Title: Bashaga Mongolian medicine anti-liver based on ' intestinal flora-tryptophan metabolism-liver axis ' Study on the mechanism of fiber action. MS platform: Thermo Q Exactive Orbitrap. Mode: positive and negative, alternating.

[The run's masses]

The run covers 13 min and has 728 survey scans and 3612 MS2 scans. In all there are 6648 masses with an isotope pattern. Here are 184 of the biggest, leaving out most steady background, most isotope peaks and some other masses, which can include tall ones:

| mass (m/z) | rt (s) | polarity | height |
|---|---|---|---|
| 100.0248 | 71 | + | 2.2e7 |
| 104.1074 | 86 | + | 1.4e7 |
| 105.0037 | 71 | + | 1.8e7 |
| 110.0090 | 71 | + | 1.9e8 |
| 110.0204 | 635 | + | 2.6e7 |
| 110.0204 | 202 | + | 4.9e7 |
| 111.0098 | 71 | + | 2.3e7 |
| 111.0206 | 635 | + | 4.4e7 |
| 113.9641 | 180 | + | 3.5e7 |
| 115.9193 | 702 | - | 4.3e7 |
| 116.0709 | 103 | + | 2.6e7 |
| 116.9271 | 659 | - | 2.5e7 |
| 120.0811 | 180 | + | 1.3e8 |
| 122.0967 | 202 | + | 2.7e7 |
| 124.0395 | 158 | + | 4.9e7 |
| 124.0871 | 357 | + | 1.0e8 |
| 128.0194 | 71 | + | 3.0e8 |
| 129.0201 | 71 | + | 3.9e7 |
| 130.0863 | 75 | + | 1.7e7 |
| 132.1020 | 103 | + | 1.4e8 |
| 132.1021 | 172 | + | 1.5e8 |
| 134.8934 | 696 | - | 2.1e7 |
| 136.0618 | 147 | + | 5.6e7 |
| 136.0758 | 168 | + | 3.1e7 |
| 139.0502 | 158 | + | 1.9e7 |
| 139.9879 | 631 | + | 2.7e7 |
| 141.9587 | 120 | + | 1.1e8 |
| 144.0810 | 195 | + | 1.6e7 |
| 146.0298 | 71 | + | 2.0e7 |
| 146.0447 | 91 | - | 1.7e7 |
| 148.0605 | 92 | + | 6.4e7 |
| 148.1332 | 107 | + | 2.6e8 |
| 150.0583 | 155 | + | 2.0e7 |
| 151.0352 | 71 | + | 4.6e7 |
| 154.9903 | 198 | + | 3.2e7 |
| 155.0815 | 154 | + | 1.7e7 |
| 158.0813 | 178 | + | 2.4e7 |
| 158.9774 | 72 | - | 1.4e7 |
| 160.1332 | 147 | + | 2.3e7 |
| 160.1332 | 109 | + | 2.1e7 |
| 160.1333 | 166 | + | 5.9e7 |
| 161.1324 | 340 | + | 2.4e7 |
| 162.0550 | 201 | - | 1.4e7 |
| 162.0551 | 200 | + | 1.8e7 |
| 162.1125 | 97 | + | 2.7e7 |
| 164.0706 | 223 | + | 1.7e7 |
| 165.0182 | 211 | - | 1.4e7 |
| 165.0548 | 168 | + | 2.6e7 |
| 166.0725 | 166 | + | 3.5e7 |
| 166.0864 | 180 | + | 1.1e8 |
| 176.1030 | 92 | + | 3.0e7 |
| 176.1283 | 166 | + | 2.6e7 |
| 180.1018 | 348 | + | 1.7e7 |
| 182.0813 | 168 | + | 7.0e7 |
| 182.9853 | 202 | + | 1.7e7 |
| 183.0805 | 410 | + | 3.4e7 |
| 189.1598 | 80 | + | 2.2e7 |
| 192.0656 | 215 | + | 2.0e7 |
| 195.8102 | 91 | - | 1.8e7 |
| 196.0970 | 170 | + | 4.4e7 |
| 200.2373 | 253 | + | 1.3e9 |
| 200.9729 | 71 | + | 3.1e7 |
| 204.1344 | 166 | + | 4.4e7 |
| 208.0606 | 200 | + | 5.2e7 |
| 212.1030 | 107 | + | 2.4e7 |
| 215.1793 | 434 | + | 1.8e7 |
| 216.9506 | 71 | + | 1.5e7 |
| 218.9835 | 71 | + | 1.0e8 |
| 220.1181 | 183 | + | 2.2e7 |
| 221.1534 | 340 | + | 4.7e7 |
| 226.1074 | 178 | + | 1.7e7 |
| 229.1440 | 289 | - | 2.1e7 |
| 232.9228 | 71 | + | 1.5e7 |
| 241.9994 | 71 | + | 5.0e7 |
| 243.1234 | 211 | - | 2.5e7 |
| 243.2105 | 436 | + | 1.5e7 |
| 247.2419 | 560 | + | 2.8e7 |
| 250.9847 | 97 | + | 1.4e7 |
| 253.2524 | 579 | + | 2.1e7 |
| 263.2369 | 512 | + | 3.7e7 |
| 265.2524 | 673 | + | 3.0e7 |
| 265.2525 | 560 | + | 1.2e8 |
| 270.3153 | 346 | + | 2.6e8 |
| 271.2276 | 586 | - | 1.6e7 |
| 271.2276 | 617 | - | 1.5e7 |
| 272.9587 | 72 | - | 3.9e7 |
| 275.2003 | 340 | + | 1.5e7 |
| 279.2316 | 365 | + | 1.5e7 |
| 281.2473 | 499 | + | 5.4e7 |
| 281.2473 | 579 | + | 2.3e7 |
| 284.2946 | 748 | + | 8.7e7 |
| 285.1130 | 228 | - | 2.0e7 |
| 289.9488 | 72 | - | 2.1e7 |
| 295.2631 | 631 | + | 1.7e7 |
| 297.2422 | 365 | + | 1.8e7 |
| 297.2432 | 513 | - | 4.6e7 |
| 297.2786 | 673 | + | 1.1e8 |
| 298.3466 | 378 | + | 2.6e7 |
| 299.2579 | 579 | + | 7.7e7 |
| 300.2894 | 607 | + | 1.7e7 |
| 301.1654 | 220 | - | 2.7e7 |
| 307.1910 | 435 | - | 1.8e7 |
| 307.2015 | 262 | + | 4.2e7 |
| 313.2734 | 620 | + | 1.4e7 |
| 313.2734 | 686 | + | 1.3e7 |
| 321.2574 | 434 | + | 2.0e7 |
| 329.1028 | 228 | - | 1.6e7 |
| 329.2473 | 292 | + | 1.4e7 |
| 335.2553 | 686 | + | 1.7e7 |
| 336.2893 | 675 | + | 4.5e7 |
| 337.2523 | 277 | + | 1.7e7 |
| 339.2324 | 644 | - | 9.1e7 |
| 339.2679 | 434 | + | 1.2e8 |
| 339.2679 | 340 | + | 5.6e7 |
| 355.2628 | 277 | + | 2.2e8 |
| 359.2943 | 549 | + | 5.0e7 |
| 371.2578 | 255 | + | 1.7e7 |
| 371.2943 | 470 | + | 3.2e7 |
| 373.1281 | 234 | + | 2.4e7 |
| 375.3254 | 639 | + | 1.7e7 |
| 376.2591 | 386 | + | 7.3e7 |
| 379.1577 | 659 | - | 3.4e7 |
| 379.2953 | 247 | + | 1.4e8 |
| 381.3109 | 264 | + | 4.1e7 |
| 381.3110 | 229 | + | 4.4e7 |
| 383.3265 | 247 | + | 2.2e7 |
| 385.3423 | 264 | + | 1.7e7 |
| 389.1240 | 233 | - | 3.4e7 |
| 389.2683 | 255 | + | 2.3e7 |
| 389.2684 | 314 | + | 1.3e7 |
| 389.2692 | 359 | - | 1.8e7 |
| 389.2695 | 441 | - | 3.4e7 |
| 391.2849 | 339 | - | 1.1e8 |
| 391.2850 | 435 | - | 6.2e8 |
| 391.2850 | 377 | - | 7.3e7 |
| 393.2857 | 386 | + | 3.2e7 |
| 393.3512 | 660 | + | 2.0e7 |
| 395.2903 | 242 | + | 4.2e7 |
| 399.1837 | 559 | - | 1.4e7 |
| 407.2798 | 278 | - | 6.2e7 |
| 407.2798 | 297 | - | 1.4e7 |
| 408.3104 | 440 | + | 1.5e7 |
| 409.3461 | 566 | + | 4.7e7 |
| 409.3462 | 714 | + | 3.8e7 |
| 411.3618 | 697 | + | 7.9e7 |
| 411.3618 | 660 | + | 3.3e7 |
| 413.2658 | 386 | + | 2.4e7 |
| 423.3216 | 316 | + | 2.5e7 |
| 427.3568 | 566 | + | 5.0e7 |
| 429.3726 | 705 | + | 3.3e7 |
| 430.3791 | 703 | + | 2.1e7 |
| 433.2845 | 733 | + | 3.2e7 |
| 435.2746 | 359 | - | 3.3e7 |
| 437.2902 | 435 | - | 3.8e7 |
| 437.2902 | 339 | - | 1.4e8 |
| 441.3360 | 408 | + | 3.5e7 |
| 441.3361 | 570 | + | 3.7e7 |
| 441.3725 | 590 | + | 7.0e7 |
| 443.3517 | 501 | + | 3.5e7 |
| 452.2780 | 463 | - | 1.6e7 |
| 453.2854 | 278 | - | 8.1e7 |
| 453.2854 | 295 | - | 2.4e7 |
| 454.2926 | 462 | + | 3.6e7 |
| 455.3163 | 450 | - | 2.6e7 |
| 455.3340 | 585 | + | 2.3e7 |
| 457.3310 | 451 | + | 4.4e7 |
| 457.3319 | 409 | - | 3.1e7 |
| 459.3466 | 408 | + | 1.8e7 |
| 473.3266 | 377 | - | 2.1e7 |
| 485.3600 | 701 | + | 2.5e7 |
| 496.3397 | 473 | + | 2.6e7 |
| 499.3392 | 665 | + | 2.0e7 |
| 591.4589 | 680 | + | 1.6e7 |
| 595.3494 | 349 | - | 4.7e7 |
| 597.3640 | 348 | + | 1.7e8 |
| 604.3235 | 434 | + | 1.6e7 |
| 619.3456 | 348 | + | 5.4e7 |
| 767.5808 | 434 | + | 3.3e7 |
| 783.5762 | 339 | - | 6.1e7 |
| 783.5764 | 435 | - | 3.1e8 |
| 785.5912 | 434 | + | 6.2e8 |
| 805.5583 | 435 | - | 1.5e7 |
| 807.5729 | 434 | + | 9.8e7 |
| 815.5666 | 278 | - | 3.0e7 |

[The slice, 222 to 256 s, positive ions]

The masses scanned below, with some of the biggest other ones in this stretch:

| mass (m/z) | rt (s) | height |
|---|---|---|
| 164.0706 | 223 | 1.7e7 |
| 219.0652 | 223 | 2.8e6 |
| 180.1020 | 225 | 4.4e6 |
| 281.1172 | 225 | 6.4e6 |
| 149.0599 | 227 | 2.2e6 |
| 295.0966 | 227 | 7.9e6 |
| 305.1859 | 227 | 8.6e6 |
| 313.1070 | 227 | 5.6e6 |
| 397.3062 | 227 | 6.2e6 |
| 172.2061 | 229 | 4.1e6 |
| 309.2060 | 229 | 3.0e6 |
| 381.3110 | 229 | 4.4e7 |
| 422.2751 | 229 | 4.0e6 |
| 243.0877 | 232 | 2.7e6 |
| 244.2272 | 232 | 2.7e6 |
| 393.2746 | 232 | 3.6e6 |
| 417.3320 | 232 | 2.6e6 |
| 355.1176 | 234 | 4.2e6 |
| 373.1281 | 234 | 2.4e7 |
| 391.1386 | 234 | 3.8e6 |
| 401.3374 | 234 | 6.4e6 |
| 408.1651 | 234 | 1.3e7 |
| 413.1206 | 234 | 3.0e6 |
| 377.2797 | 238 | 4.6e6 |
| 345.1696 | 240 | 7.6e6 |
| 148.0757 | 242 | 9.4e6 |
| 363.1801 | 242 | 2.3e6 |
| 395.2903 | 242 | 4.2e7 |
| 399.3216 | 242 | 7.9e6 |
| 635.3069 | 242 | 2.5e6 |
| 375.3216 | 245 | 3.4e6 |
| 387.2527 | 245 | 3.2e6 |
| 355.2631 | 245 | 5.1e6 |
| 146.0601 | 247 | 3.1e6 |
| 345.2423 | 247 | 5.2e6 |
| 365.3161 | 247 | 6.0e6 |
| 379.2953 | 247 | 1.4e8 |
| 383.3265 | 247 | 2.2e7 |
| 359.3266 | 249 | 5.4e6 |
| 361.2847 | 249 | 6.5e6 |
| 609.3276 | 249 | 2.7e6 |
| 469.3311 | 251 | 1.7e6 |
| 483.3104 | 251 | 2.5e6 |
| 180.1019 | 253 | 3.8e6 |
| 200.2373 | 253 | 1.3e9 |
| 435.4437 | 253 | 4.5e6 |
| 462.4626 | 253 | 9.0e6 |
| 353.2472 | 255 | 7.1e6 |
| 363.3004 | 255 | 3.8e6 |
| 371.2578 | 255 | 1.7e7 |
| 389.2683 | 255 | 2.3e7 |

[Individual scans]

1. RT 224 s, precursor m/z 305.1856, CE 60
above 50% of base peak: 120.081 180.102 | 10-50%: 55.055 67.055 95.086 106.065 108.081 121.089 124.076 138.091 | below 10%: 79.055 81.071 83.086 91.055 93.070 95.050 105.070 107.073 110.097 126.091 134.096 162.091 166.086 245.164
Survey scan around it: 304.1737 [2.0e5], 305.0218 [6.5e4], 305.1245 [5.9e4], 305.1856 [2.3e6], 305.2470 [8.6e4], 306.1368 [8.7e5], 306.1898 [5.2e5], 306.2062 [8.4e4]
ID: Best ion formula, uncertain: C17H25N2O3+.
Assigned peaks:
- 180.102 C10H14NO2+
- 166.086 C9H12NO2+
- 162.091 C10H12NO+
- 138.091 C8H12NO+
- 134.096 C9H12N+
- 126.091 C7H12NO+
- 124.076 C7H10NO+
- 121.089 C8H11N+•
- 120.081 C8H10N+
- 110.097 C7H12N+
- 108.081 C7H10N+
- 106.065 C7H8N+
- 105.070 C8H9+
- 95.086 C7H11+
- 95.050 C6H7O+
- 93.070 C7H9+
- 91.055 C7H7+
- 83.086 C6H11+
- 81.071 C6H9+
- 79.055 C6H7+
- 67.055 C5H7+
- 55.055 C4H7+

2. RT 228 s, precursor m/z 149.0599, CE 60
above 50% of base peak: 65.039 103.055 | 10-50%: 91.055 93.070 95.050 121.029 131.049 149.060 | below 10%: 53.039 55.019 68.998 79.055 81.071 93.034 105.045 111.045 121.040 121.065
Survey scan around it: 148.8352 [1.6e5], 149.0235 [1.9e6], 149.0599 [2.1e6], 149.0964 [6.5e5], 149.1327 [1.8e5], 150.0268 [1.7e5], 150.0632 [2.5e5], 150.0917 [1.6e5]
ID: C9H9O2+; most likely C9H8O2 as [M+H]+. No structure assigned. The spectrum may be mixed.
Assigned peaks:
- 149.060 C9H9O2+ precursor
- 131.049 C9H7O+ (loss of H2O)
- 121.065 C8H9O+ (loss of CO)
- 121.029 C7H5O2+ (loss of C2H4)
- 111.045 C6H7O2+ (loss of C3H2)
- 103.055 C8H7+ (loss of CH2O2)
- 95.050 C6H7O+ (loss of C3H2O)
- 93.070 C7H9+ (loss of C2O2)
- 93.034 C6H5O+ (loss of C3H4O)
- 91.055 C7H7+ (loss of C2H2O2)
- 79.055 C6H7+ (loss of C3H2O2)
- 68.998 C3HO2+ (loss of C6H8)
- 65.039 C5H5+ (loss of C4H4O2)
- 55.019 C3H3O+ (loss of C6H6O)
- 53.039 C4H5+ (loss of C5H4O2)

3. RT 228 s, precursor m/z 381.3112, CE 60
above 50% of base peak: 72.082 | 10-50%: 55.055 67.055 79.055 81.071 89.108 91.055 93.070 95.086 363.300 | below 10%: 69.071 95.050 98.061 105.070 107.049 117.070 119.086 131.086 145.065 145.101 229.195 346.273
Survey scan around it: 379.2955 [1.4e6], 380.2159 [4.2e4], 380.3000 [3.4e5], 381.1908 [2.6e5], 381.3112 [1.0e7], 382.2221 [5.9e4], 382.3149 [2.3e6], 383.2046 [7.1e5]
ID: C22H41N2O3+; most likely C22H40N2O3 as [M+H]+. No structure assigned.
Assigned peaks:
- 145.101 C11H13+
- 145.065 C10H9O+
- 131.086 C10H11+
- 119.086 C9H11+
- 117.070 C9H9+
- 107.049 C7H7O+
- 105.070 C8H9+
- 98.061 C5H8NO+
- 95.086 C7H11+
- 95.050 C6H7O+
- 93.070 C7H9+
- 91.055 C7H7+
- 89.108 C4H13N2+
- 81.071 C6H9+
- 79.055 C6H7+
- 72.082 C4H10N+
- 69.071 C5H9+
- 67.055 C5H7+
- 55.055 C4H7+

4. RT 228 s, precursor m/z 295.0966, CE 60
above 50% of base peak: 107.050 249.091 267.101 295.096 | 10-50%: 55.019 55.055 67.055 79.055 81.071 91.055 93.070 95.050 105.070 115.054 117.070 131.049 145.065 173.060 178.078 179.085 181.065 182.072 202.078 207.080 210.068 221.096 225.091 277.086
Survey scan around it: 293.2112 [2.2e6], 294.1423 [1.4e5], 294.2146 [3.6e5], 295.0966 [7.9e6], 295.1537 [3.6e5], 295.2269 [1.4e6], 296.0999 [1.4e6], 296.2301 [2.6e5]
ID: Composition C18H15O4+; not identified further.
Assigned peaks:
- 295.096 C18H15O4+ precursor
- 221.096 C16H13O+ (loss of C2H2O3)
- 210.068 C14H10O2+•
- 202.078 C16H10+•
- 181.065 C13H9O+
- 179.085 C14H11+
- 178.078 C14H10+•
- 173.060 C11H9O2+
- 145.065 C10H9O+
- 131.049 C9H7O+
- 117.070 C9H9+
- 115.054 C9H7+
- 107.050 C7H7O+
- 105.070 C8H9+
- 95.050 C6H7O+
- 93.070 C7H9+
- 91.055 C7H7+
- 81.071 C6H9+
- 79.055 C6H7+
- 67.055 C5H7+
- 55.055 C4H7+
- 55.019 C3H3O+

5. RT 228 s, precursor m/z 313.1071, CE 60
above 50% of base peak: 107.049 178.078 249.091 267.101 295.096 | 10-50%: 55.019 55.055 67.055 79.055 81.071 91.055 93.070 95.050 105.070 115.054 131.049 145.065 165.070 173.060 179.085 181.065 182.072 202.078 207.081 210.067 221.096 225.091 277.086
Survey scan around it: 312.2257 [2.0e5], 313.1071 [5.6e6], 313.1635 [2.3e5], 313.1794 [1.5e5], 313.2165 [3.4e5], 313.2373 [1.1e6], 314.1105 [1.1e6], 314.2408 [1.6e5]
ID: Composition C18H17O5+; not identified further.
Assigned peaks:
- 249.091 C17H13O2+ (loss of CH2O2 + H2O)
- 225.091 C15H13O2+ (loss of C3H4O3)
- 207.081 C15H11O+
- 202.078 C16H10+•
- 182.072 C13H10O+•
- 181.065 C13H9O+
- 178.078 C14H10+•
- 173.060 C11H9O2+
- 165.070 C13H9+
- 145.065 C10H9O+
- 131.049 C9H7O+
- 115.054 C9H7+
- 107.049 C7H7O+
- 105.070 C8H9+
- 95.050 C6H7O+
- 93.070 C7H9+
- 91.055 C7H7+
- 81.071 C6H9+
- 79.055 C6H7+
- 67.055 C5H7+
- 55.055 C4H7+
- 55.019 C3H3O+

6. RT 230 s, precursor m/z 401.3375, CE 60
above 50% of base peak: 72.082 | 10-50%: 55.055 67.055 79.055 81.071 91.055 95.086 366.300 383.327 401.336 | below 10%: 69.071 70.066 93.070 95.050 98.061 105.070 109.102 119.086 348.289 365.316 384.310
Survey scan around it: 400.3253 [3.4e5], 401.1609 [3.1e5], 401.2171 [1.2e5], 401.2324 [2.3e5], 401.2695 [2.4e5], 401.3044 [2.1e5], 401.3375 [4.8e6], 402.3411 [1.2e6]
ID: C22H45N2O4+; most likely C22H44N2O4 as [M+H]+. No structure assigned.
Assigned peaks:
- 401.336 C22H45N2O4+ precursor
- 119.086 C9H11+
- 109.102 C8H13+
- 105.070 C8H9+
- 98.061 C5H8NO+
- 95.086 C7H11+
- 95.050 C6H7O+
- 93.070 C7H9+
- 91.055 C7H7+
- 81.071 C6H9+
- 79.055 C6H7+
- 72.082 C4H10N+
- 70.066 C4H8N+
- 69.071 C5H9+
- 67.055 C5H7+
- 55.055 C4H7+

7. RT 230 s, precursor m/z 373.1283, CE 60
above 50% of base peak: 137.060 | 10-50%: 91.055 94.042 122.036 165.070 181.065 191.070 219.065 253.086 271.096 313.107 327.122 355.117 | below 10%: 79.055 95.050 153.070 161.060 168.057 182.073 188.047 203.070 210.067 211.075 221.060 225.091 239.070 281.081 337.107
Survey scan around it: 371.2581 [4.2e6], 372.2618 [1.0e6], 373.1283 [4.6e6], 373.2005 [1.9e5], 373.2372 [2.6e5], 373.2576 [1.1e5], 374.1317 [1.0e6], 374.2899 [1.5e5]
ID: Best ion formula, uncertain: C20H21O7+.
Assigned peaks:
- 281.081 C17H13O4+ (loss of C3H8O3)
- 239.070 C15H11O3+
- 225.091 C15H13O2+
- 191.070 C11H11O3+
- 181.065 C13H9O+
- 165.070 C13H9+
- 161.060 C10H9O2+
- 153.070 C12H9+
- 137.060 C8H9O2+
- 122.036 C7H6O2+•
- 95.050 C6H7O+
- 94.042 C6H6O+•
- 91.055 C7H7+
- 79.055 C6H7+

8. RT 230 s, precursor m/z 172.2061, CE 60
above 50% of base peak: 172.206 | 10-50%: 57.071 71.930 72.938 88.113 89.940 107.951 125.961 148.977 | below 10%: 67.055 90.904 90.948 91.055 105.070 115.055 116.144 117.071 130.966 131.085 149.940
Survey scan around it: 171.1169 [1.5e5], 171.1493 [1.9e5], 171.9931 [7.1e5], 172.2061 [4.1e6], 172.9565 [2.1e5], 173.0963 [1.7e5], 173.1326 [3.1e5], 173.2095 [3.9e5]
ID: Best ion formula, uncertain: C11H26N+.

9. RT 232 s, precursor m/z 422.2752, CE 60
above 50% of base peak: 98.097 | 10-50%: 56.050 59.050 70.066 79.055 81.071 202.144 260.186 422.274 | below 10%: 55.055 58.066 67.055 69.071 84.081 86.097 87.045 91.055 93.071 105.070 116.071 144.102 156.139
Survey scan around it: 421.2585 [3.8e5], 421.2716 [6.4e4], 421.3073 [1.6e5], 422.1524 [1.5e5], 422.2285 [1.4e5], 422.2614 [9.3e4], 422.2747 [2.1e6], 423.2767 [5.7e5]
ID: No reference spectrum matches. Formula candidates: C20H40NO8+ 0.48. Low-mass fragments fit 156.139 C9H18NO+, 105.070 C8H9+, 98.097 C6H12N+, 91.055 C7H7+, 86.097 C5H12N+, 81.071 C6H9+, 79.055 C6H7+.

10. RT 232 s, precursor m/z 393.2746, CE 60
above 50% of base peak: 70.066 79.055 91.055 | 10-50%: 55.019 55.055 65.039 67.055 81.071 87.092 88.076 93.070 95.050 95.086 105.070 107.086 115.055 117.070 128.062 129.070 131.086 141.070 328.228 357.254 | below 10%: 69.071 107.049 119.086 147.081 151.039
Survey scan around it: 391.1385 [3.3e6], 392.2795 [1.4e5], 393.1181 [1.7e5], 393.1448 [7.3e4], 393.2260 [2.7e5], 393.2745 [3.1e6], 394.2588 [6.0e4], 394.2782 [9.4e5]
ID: Best ion formula, uncertain: C22H37N2O4+.
Assigned peaks:
- 328.228 C21H30NO2+
- 151.039 C8H7O3+
- 147.081 C10H11O+
- 141.070 C11H9+
- 131.086 C10H11+
- 129.070 C10H9+
- 128.062 C10H8+•
- 119.086 C9H11+
- 117.070 C9H9+
- 115.055 C9H7+
- 107.086 C8H11+
- 107.049 C7H7O+
- 105.070 C8H9+
- 95.086 C7H11+
- 95.050 C6H7O+
- 93.070 C7H9+
- 91.055 C7H7+
- 88.076 C4H10NO+
- 87.092 C4H11N2+
- 81.071 C6H9+
- 79.055 C6H7+
- 70.066 C4H8N+
- 69.071 C5H9+
- 67.055 C5H7+
- 65.039 C5H5+
- 55.055 C4H7+
- 55.019 C3H3O+

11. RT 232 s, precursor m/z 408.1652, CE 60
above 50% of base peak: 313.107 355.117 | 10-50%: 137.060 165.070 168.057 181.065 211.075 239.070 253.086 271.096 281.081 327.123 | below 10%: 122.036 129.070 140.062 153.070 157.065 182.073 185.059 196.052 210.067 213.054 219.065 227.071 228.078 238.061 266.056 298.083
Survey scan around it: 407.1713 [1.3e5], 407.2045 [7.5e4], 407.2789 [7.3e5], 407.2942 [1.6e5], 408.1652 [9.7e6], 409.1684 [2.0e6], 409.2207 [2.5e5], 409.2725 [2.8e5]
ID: C20H26NO8+; most likely C20H22O8 as [M+NH4]+. No structure assigned.

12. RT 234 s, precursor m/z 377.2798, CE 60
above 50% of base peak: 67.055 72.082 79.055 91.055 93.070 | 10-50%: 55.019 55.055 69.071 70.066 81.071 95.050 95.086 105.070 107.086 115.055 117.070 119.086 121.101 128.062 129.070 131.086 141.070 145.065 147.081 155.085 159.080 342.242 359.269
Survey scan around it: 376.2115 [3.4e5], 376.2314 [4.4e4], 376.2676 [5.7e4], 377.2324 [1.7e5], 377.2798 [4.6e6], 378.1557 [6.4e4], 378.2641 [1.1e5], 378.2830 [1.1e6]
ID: Best ion formula, uncertain: C22H37N2O3+. The call may need more than this one scan.
Assigned peaks:
- 159.080 C11H11O+
- 155.085 C12H11+
- 147.081 C10H11O+
- 145.065 C10H9O+
- 141.070 C11H9+
- 131.086 C10H11+
- 129.070 C10H9+
- 128.062 C10H8+•
- 121.101 C9H13+
- 119.086 C9H11+
- 117.070 C9H9+
- 115.055 C9H7+
- 107.086 C8H11+
- 105.070 C8H9+
- 95.086 C7H11+
- 95.050 C6H7O+
- 93.070 C7H9+
- 91.055 C7H7+
- 81.071 C6H9+
- 79.055 C6H7+
- 72.082 C4H10N+
- 70.066 C4H8N+
- 69.071 C5H9+
- 67.055 C5H7+
- 55.055 C4H7+
- 55.019 C3H3O+

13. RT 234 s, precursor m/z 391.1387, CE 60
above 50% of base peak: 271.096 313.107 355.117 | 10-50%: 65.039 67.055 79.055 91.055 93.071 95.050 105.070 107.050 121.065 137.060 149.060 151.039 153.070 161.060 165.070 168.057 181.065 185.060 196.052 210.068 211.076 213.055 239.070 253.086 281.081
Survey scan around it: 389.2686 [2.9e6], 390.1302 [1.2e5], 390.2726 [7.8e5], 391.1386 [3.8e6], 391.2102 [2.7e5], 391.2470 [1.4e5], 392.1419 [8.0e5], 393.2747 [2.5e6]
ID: Appears at about the same time as scan 11, and the two masses fit one molecule, C20H22O8, as [M+NH4]+ there and [M+H]+ here. The ion is then C20H23O8+.
Assigned peaks:
- 281.081 C17H13O4+
- 213.055 C13H9O3+
- 211.076 C14H11O2+
- 210.068 C14H10O2+•
- 196.052 C13H8O2+•
- 185.060 C12H9O2+
- 181.065 C13H9O+
- 168.057 C12H8O+•
- 165.070 C13H9+
- 161.060 C10H9O2+
- 153.070 C12H9+
- 151.039 C8H7O3+
- 149.060 C9H9O2+
- 137.060 C8H9O2+
- 121.065 C8H9O+
- 107.050 C7H7O+
- 105.070 C8H9+
- 95.050 C6H7O+
- 93.071 C7H9+
- 91.055 C7H7+
- 79.055 C6H7+
- 67.055 C5H7+
- 65.039 C5H5+

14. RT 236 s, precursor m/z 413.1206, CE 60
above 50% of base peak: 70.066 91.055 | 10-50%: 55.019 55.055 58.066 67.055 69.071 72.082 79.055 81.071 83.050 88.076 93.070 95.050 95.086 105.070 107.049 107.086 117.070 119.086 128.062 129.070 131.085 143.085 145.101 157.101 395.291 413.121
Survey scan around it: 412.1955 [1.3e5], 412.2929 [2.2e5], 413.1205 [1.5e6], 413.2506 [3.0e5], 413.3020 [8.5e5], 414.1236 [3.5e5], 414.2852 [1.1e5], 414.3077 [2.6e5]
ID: Elutes with scan 11, and together they fit one molecule, C20H22O8, as [M+NH4]+ there and [M+Na]+ here. From this scan alone: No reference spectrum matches. No formula scored well. Low-mass fragments fit 129.070 C10H9+, 119.086 C9H11+, 117.070 C9H9+, 107.086 C8H11+, 107.049 C7H7O+, 105.070 C8H9+, 95.086 C7H11+, 95.050 C6H7O+, 93.070 C7H9+, 91.055 C7H7+, 88.076 C4H10NO+, 83.050 C5H7O+, 81.071 C6H9+, 79.055 C6H7+, 72.082 C4H10N+, 70.066 C4H8N+. Often a marker: 91.055 (benzyl or tropylium), 70.066 (proline immonium); isomers are possible.

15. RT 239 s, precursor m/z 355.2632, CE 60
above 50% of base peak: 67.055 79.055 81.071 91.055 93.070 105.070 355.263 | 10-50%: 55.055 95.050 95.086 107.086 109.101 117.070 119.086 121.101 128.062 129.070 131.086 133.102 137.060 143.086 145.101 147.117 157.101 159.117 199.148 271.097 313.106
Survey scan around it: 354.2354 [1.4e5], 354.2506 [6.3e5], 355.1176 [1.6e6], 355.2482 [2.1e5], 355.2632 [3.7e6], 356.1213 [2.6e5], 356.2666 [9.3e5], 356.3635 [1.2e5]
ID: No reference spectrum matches. Formula candidates: C24H35O2+ 0.87. If C24H35O2+: peaks explained: 199.148 C15H19+, 159.117 C12H15+, 157.101 C12H13+, 147.117 C11H15+, 145.101 C11H13+, 143.086 C11H11+, 137.060 C8H9O2+, 133.102 C10H13+, 131.086 C10H11+, 129.070 C10H9+, 121.101 C9H13+, 119.086 C9H11+, 117.070 C9H9+, 109.101 C8H13+, 107.086 C8H11+, 105.070 C8H9+, 95.086 C7H11+, 95.050 C6H7O+, 93.070 C7H9+, 91.055 C7H7+, 81.071 C6H9+, 79.055 C6H7+, 67.055 C5H7+, 55.055 C4H7+.

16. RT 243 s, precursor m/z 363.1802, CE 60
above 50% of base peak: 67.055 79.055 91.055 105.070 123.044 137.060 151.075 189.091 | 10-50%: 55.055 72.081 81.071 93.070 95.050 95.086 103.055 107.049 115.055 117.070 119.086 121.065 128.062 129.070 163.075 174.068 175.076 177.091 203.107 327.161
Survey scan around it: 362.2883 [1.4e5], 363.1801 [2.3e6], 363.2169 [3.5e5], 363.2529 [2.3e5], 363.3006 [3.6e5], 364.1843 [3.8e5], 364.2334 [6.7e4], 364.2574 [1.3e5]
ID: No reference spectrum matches. No formula scored well. Losses from the precursor: 2 H2O to 327.161. Low-mass fragments fit 129.070 C10H9+, 123.044 C7H7O2+, 121.065 C8H9O+, 119.086 C9H11+, 117.070 C9H9+, 115.055 C9H7+, 107.049 C7H7O+, 105.070 C8H9+, 103.055 C8H7+, 95.086 C7H11+, 95.050 C6H7O+, 93.070 C7H9+, 91.055 C7H7+, 81.071 C6H9+, 72.081 C4H10N+. Often a marker: 91.055 (benzyl or tropylium); isomers are possible.

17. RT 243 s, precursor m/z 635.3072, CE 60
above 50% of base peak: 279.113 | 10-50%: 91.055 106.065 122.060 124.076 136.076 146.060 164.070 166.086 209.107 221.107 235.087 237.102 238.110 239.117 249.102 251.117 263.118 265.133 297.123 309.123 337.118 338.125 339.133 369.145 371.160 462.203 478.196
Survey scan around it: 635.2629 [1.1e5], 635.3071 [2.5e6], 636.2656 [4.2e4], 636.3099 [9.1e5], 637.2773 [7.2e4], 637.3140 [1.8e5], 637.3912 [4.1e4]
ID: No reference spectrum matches. No formula scored well. Low-mass fragments fit 124.076 C7H10NO+, 122.060 C7H8NO+, 106.065 C7H8N+, 91.055 C7H7+.

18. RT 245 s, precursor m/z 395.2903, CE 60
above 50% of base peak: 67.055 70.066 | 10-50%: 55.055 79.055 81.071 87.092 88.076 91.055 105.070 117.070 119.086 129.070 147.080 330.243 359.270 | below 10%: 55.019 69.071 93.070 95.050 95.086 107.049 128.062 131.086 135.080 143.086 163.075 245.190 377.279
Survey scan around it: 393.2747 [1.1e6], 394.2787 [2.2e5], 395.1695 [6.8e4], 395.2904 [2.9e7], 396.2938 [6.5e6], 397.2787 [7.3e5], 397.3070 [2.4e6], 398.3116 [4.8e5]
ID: Best ion formula, uncertain: C22H39N2O4+.
Assigned peaks:
- 163.075 C10H11O2+
- 147.080 C10H11O+
- 143.086 C11H11+
- 135.080 C9H11O+
- 131.086 C10H11+
- 129.070 C10H9+
- 119.086 C9H11+
- 117.070 C9H9+
- 107.049 C7H7O+
- 105.070 C8H9+
- 95.086 C7H11+
- 95.050 C6H7O+
- 93.070 C7H9+
- 91.055 C7H7+
- 88.076 C4H10NO+
- 87.092 C4H11N2+
- 81.071 C6H9+
- 79.055 C6H7+
- 70.066 C4H8N+
- 69.071 C5H9+
- 67.055 C5H7+
- 55.055 C4H7+
- 55.019 C3H3O+

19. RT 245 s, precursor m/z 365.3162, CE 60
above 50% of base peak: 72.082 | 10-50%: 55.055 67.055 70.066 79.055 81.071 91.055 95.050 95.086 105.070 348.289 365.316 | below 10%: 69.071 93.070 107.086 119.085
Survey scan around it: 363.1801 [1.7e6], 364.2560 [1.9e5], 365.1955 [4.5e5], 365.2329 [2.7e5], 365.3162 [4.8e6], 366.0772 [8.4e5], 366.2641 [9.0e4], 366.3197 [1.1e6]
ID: A weak lead: FA 18:3;O amide of putrescine, C22H40N2O2, [M+H]+.
Assigned peaks:
- 365.316 C22H41N2O2+ precursor
- 119.085 C9H11+
- 107.086 C8H11+
- 105.070 C8H9+
- 95.086 C7H11+
- 95.050 C6H7O+
- 93.070 C7H9+
- 91.055 C7H7+
- 81.071 C6H9+
- 79.055 C6H7+
- 72.082 C4H10N+
- 70.066 C4H8N+
- 69.071 C5H9+
- 67.055 C5H7+
- 55.055 C4H7+

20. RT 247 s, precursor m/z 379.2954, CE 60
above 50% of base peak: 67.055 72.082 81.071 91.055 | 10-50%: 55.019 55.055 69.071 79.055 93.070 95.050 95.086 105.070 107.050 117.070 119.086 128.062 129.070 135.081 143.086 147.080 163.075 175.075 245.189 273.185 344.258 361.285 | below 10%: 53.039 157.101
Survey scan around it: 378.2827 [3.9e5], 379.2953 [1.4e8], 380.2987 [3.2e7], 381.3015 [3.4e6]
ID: Best ion formula, uncertain: C22H39N2O3+. This scan alone may not settle the call.
Assigned peaks:
- 175.075 C11H11O2+
- 157.101 C12H13+
- 147.080 C10H11O+
- 143.086 C11H11+
- 135.081 C9H11O+
- 129.070 C10H9+
- 128.062 C10H8+•
- 119.086 C9H11+
- 117.070 C9H9+
- 107.050 C7H7O+
- 105.070 C8H9+
- 95.086 C7H11+
- 95.050 C6H7O+
- 93.070 C7H9+
- 91.055 C7H7+
- 81.071 C6H9+
- 79.055 C6H7+
- 72.082 C4H10N+
- 69.071 C5H9+
- 67.055 C5H7+
- 55.055 C4H7+
- 55.019 C3H3O+
- 53.039 C4H5+

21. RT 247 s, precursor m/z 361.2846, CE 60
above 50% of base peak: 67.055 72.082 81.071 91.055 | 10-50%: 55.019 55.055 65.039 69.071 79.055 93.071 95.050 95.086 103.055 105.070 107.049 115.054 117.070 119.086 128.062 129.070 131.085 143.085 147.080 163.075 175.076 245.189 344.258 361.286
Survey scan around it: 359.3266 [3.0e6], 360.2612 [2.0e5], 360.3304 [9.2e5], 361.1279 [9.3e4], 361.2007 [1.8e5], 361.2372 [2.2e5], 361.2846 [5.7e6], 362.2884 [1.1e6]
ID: C22H37N2O2+; most likely C22H36N2O2 as [M+H]+. No structure assigned.
Assigned peaks:
- 361.286 C22H37N2O2+ precursor
- 175.076 C11H11O2+
- 163.075 C10H11O2+
- 147.080 C10H11O+
- 143.085 C11H11+
- 131.085 C10H11+
- 129.070 C10H9+
- 128.062 C10H8+•
- 119.086 C9H11+
- 117.070 C9H9+
- 115.054 C9H7+
- 107.049 C7H7O+
- 105.070 C8H9+
- 103.055 C8H7+
- 95.086 C7H11+
- 95.050 C6H7O+
- 93.071 C7H9+
- 91.055 C7H7+
- 81.071 C6H9+
- 79.055 C6H7+
- 72.082 C4H10N+
- 69.071 C5H9+
- 67.055 C5H7+
- 65.039 C5H5+
- 55.055 C4H7+
- 55.019 C3H3O+

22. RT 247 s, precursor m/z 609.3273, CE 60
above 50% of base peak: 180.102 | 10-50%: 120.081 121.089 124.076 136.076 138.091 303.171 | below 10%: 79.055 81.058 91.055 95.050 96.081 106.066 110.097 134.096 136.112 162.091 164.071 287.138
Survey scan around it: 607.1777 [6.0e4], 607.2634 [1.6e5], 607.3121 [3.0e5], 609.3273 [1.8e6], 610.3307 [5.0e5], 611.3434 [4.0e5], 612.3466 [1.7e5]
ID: Best ion formula, uncertain: C33H45N4O7+. The call may need more than this one scan.
Assigned peaks:
- 180.102 C10H14NO2+
- 164.071 C9H10NO2+
- 162.091 C10H12NO+
- 138.091 C8H12NO+
- 136.112 C9H14N+
- 136.076 C8H10NO+
- 134.096 C9H12N+
- 124.076 C7H10NO+
- 121.089 C8H11N+•
- 120.081 C8H10N+
- 110.097 C7H12N+
- 106.066 C7H8N+
- 96.081 C6H10N+
- 95.050 C6H7O+
- 91.055 C7H7+
- 79.055 C6H7+

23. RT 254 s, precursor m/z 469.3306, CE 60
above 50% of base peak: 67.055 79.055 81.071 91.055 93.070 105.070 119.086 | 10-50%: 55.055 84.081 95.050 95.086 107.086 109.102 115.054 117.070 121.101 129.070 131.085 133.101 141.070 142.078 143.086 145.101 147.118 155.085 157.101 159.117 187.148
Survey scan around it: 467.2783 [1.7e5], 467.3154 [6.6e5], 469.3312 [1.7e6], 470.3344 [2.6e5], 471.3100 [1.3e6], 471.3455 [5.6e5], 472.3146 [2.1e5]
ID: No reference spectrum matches. Formula candidates: C22H49N2O6S+ 0.13. Low-mass fragments fit 147.118 C11H15+, 143.086 C11H11+, 129.070 C10H9+, 119.086 C9H11+, 117.070 C9H9+, 115.054 C9H7+, 109.102 C8H13+, 107.086 C8H11+, 105.070 C8H9+, 95.086 C7H11+, 95.050 C6H7O+, 93.070 C7H9+, 91.055 C7H7+, 84.081 C5H10N+, 81.071 C6H9+, 79.055 C6H7+. Often a marker: 91.055 (benzyl or tropylium); isomers are possible.

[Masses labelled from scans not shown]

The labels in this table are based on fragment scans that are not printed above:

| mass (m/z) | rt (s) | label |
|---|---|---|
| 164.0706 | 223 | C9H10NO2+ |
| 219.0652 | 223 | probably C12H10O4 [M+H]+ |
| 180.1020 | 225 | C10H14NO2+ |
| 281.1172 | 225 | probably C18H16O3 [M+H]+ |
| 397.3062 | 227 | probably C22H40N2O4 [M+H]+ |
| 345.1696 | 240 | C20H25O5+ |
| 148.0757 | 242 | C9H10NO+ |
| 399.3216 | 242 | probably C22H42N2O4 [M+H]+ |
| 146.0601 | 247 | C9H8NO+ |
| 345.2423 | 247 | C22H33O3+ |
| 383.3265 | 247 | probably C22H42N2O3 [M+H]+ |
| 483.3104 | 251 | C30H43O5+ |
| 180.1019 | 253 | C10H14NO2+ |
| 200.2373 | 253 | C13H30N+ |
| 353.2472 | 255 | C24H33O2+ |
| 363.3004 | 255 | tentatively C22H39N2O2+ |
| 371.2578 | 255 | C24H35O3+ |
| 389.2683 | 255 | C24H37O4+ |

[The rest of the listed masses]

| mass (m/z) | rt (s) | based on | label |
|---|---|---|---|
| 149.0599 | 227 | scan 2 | probably C9H8O2 [M+H]+ (the spectrum may be mixed) |
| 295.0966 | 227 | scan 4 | C18H15O4+ |
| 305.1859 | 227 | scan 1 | tentatively C17H25N2O3+ |
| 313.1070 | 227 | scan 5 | C18H17O5+ |
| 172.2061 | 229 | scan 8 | tentatively C11H26N+ |
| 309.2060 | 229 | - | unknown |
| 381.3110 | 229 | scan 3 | probably C22H40N2O3 [M+H]+ |
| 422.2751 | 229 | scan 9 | unknown |
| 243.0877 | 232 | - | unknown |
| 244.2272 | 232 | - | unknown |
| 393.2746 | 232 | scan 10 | tentatively C22H37N2O4+ |
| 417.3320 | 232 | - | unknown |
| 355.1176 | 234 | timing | probably [M+H-2H2O]+ of the molecule that gives 408.1651 (C20H22O8) |
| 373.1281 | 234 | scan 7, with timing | probably [M+H-H2O]+ of the molecule that gives 408.1651 (C20H22O8) |
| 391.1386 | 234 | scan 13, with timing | probably [M+H]+ of the molecule that gives 408.1651 (C20H22O8) |
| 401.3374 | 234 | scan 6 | probably C22H44N2O4 [M+H]+ |
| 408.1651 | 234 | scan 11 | probably C20H22O8 [M+NH4]+ |
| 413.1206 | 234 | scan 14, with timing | probably [M+Na]+ of the molecule that gives 408.1651 (C20H22O8) |
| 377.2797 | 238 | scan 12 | tentatively C22H37N2O3+ |
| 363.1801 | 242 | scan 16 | unknown |
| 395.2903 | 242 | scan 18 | tentatively C22H39N2O4+ |
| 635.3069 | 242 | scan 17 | unknown |
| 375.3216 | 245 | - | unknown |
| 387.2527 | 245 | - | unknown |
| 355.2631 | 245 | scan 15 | unknown |
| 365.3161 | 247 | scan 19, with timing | tentatively FA 18:3;O amide of putrescine, C22H40N2O2 [M+H]+, though it may just be [M+H-H2O]+ of the molecule that gives 383.3265 (C22H42N2O3) |
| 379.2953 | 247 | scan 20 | tentatively C22H39N2O3+ |
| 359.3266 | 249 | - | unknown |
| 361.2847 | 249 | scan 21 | probably C22H36N2O2 [M+H]+ |
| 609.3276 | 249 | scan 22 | tentatively C33H45N4O7+ |
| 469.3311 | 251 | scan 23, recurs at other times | unknown (perhaps background, or a peak's tail) |
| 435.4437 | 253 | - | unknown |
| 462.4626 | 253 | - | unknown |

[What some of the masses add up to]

- At 234 s, 5 masses probably come from one molecule, C20H22O8: 408.1651 [M+NH4]+, 391.1386 [M+H]+, 413.1206 [M+Na]+, 373.1281 [M+H-H2O]+ and 355.1176 [M+H-2H2O]+.